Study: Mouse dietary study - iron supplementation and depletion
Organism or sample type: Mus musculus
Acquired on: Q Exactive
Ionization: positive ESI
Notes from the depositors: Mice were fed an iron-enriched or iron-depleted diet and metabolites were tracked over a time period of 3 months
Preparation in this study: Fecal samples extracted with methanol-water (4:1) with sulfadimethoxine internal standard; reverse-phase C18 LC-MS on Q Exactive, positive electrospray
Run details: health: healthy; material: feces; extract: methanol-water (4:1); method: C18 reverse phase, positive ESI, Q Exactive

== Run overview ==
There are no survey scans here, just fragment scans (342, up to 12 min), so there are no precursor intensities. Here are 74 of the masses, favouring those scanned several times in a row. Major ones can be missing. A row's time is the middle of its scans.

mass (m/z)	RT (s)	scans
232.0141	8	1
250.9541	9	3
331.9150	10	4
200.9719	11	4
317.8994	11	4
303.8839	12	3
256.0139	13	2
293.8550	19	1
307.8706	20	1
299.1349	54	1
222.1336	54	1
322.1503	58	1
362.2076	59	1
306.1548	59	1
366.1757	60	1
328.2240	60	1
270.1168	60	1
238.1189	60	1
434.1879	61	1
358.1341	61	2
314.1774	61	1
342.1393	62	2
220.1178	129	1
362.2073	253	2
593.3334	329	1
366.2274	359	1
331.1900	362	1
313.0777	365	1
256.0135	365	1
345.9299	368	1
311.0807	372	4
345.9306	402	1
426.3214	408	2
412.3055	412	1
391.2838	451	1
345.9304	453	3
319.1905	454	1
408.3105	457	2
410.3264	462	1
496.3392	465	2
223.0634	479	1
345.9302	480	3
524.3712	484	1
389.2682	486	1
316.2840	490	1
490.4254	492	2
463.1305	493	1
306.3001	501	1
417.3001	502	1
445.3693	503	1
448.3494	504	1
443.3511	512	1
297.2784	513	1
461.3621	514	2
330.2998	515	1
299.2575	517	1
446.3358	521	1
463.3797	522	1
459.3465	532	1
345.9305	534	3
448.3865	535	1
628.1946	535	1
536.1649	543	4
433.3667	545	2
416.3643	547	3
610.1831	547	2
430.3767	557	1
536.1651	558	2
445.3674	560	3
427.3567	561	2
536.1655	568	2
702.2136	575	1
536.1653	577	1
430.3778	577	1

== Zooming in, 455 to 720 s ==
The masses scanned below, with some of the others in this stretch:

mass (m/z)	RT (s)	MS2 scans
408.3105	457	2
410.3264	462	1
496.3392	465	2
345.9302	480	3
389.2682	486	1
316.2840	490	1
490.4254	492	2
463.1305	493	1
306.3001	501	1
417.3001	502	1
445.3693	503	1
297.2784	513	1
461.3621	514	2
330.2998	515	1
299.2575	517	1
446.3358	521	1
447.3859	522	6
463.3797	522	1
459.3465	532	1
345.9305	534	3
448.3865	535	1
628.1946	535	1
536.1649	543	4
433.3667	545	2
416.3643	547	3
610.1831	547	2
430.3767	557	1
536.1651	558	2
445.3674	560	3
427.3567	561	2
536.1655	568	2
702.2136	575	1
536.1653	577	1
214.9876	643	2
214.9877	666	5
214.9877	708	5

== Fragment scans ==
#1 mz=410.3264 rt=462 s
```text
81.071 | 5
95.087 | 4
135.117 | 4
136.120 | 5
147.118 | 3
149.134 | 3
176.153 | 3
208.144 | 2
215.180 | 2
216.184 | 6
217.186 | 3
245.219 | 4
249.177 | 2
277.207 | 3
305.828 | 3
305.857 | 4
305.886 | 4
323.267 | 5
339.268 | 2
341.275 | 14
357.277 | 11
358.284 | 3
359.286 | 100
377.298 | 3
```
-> Tentative composition C24H44NO4+. Some main peaks are unassigned, so the spectrum may be mixed.

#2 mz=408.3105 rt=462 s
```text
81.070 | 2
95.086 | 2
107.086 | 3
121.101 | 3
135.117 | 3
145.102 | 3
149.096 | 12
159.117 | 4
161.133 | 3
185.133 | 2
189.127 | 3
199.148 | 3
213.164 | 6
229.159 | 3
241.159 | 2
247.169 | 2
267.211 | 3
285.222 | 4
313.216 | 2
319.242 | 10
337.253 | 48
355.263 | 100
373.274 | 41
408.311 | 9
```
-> C24H42NO4+; most likely C24H38O4 as [M+NH4]+. No structure assigned. Class: Steroids and steroid derivatives.
Peaks: 149.096 = C10H13O+; 159.117 = C12H15+; 213.164 = C16H21+; 319.242 = C24H31+; 337.253 = C24H33O+; 355.263 = C24H35O2+ loss of 2 H2O + NH3; 373.274 = C24H37O3+ loss of H2O + NH3; 408.311 = C24H42NO4+ precursor
Possible structures for C24H38O4 [M+NH4]+ (probability): 12alpha-hydroxy-3-oxo-5beta-cholan-24-oate, CC(CCC(=O)O)C1CCC2C3CCC4CC(=O)CCC4(C)C3CC(O)C12C (0.28); 7alpha-hydroxy-3-oxo-5beta-cholan-24-oate, CC(CCC(=O)O)C1CCC2C3C(O)CC4CC(=O)CCC4(C)C3CCC12C (0.21); CC(CCC(=O)O)C1CCC2C3CC(=O)C4CC(O)CCC4(C)C3CCC12C (0.03); something else (0.48)

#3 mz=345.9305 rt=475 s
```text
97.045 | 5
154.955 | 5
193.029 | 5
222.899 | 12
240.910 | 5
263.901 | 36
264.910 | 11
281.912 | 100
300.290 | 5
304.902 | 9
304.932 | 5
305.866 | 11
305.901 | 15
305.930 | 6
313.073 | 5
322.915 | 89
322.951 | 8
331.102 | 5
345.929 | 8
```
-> Likely inorganic or metal-containing ion.

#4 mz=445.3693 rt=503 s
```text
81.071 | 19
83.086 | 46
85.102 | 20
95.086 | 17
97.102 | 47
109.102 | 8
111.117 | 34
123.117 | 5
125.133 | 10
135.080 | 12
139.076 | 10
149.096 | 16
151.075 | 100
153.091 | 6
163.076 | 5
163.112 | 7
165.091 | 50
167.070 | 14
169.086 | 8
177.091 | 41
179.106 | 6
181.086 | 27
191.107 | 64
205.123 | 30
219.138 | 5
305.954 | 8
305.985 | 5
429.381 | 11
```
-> The ion is C29H49O3+. Class: Prenol lipids. This scan alone may not settle the call.
Peaks: 81.071 = C6H9+; 83.086 = C6H11+; 85.102 = C6H13+; 95.086 = C7H11+; 97.102 = C7H13+; 109.102 = C8H13+; 111.117 = C8H15+; 123.117 = C9H15+; 125.133 = C9H17+; 135.080 = C9H11O+; 139.076 = C8H11O2+; 149.096 = C10H13O+; 151.075 = C9H11O2+; 153.091 = C9H13O2+; 163.076 = C10H11O2+; 163.112 = C11H15O+; 165.091 = C10H13O2+; 167.070 = C9H11O3+; 169.086 = C9H13O3+; 177.091 = C11H13O2+; 179.106 = C11H15O2+; 181.086 = C10H13O3+; 191.107 = C12H15O2+; 205.123 = C13H17O2+; 219.138 = C14H19O2+
Possible structures for C29H48O3 [M+H]+ (probability): Cc1c(C)c2c(c(C)c1O)CC(=O)C(C)(CCCC(C)CCCC(C)CCCC(C)C)O2 (0.08); Cc1c(C)c2c(c(C)c1O)CCC(C)(CCCC(C)CCCC(C)CCCC1(C)CO1)O2 (in silico) (0.06); Cc1c(C)c2c(c(C)c1O)CCC(C)(CCCC(C)CCCC(C)CCC1OC1(C)C)O2 (in silico) (0.03); something else (0.83)

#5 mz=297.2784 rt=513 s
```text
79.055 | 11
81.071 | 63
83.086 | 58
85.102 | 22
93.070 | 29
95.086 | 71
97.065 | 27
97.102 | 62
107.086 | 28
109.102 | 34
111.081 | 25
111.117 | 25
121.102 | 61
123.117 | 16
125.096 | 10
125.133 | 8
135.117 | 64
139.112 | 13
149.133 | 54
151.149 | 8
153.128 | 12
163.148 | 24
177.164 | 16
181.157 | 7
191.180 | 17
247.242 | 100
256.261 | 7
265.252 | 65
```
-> C19H37O2+; most likely C19H36O2 as [M+H]+. No structure assigned. Class: Fatty Acyls.
Peaks: 79.055 = C6H7+; 81.071 = C6H9+; 83.086 = C6H11+; 85.102 = C6H13+; 93.070 = C7H9+; 95.086 = C7H11+; 97.065 = C6H9O+; 97.102 = C7H13+; 107.086 = C8H11+; 109.102 = C8H13+; 111.081 = C7H11O+; 111.117 = C8H15+; 121.102 = C9H13+; 123.117 = C9H15+; 125.096 = C8H13O+; 125.133 = C9H17+; 135.117 = C10H15+; 139.112 = C9H15O+; 149.133 = C11H17+; 151.149 = C11H19+; 153.128 = C10H17O+; 163.148 = C12H19+; 247.242 = C18H31+; 265.252 = C18H33O+ loss of CH4O

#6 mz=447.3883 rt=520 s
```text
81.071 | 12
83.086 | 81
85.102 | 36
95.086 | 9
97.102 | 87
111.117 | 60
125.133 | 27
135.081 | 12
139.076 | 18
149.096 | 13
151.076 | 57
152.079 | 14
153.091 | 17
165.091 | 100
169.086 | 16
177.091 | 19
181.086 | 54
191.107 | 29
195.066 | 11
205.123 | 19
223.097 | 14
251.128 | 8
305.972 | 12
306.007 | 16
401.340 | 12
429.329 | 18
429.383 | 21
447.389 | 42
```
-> By mass alone: 149.096 C10H13O+, 125.133 C9H17+, 111.117 C8H15+, 97.102 C7H13+, 95.086 C7H11+, 85.102 C6H13+, 83.086 C6H11+, 81.071 C6H9+.

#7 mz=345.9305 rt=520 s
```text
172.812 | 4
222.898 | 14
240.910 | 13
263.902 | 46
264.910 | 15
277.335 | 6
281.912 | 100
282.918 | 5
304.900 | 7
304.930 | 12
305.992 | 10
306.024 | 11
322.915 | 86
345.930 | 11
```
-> Likely inorganic or metal-containing ion.

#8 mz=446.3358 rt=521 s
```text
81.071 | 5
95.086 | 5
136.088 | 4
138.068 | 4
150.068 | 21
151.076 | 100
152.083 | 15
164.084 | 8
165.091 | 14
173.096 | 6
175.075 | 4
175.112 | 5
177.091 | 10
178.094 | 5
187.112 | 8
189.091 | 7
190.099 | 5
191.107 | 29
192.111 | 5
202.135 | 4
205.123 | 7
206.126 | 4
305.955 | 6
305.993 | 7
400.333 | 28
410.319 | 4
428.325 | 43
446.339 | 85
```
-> Ranked ion formulas (unconfirmed): C24H45N3NaO3+ 0.11. Losses from the precursor: H2O to 428.325. By mass alone: 95.086 C7H11+, 81.071 C6H9+.

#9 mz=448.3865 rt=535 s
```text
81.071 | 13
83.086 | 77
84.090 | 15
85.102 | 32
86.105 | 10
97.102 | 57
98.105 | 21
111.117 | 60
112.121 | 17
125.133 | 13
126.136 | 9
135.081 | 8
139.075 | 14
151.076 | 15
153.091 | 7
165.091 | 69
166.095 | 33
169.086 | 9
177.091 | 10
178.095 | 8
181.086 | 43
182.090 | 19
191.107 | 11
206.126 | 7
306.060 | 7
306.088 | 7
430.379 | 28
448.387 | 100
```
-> Tentative composition C29H51O3+. What was isolated is the M+1 isotope of that ion.

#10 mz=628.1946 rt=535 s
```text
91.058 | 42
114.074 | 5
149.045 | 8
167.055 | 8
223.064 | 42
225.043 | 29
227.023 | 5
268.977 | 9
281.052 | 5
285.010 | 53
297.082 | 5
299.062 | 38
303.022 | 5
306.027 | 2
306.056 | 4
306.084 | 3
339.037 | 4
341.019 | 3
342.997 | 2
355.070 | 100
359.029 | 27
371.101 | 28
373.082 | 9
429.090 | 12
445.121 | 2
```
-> Likely siloxane background ion.

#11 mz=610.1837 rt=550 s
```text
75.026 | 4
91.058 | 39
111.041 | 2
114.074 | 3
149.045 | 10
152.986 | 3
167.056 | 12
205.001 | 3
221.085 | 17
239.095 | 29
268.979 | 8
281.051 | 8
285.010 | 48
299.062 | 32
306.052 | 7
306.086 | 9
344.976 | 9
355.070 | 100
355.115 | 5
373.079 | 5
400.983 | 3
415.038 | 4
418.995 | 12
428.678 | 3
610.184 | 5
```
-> Likely siloxane background ion.

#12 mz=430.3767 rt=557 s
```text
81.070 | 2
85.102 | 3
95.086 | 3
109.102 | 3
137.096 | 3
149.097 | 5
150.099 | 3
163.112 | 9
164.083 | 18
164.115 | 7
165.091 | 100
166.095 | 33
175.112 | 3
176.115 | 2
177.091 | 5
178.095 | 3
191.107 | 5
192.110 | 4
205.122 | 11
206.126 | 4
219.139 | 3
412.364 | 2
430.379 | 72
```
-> Tentative composition C29H49O2+. Class: Prenol lipids. What was isolated is the M+1 isotope of that ion.

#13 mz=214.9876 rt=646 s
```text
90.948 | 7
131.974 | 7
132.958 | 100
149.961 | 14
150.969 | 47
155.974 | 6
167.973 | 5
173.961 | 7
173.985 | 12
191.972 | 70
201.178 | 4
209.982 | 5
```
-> Likely inorganic or metal-containing ion.

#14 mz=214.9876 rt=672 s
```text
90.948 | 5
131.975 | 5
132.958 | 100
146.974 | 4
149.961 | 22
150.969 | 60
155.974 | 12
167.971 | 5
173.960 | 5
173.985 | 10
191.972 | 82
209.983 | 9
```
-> Likely inorganic or metal-containing ion.

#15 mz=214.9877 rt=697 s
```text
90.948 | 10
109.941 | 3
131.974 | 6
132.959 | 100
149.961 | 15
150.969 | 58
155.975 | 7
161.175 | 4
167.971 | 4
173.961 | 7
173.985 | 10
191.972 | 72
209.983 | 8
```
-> Likely inorganic or metal-containing ion.

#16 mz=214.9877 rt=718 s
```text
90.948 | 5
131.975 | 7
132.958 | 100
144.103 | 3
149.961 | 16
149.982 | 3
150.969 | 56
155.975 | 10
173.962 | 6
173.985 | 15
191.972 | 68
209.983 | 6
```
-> Likely inorganic or metal-containing ion.

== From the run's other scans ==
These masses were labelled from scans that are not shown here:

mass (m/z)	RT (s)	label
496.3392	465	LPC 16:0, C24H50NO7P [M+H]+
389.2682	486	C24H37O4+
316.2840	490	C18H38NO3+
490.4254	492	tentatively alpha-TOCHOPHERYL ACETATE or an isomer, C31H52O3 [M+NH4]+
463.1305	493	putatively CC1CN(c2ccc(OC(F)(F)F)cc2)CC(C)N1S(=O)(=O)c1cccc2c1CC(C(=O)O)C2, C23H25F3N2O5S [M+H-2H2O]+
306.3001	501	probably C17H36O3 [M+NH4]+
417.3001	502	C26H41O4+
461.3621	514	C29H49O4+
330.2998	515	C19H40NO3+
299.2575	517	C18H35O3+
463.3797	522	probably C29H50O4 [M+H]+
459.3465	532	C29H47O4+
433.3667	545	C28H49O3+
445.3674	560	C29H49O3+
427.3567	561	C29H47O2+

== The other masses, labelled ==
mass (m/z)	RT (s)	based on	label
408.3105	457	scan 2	probably C24H38O4 [M+NH4]+
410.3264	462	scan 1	tentatively C24H44NO4+ (the spectrum may be mixed)
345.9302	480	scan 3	probably an inorganic or metal-containing ion
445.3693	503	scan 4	probably C29H49O3+
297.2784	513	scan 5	probably C19H36O2 [M+H]+
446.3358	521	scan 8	unlabelled
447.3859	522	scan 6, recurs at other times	unlabelled (perhaps background, or a peak's tail)
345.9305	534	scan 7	probably an inorganic or metal-containing ion
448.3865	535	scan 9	perhaps an isotope peak of C29H51O3+
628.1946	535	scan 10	probably a siloxane background ion
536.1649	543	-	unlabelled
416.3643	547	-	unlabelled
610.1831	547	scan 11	probably a siloxane background ion
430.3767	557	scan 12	perhaps an isotope peak of C29H49O2+
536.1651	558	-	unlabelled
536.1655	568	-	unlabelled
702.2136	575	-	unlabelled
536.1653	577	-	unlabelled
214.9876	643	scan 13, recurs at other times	probably an inorganic or metal-containing ion (perhaps background, or a peak's tail)
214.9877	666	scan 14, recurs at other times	probably an inorganic or metal-containing ion (perhaps background, or a peak's tail)
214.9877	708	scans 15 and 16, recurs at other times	probably an inorganic or metal-containing ion (perhaps background, or a peak's tail)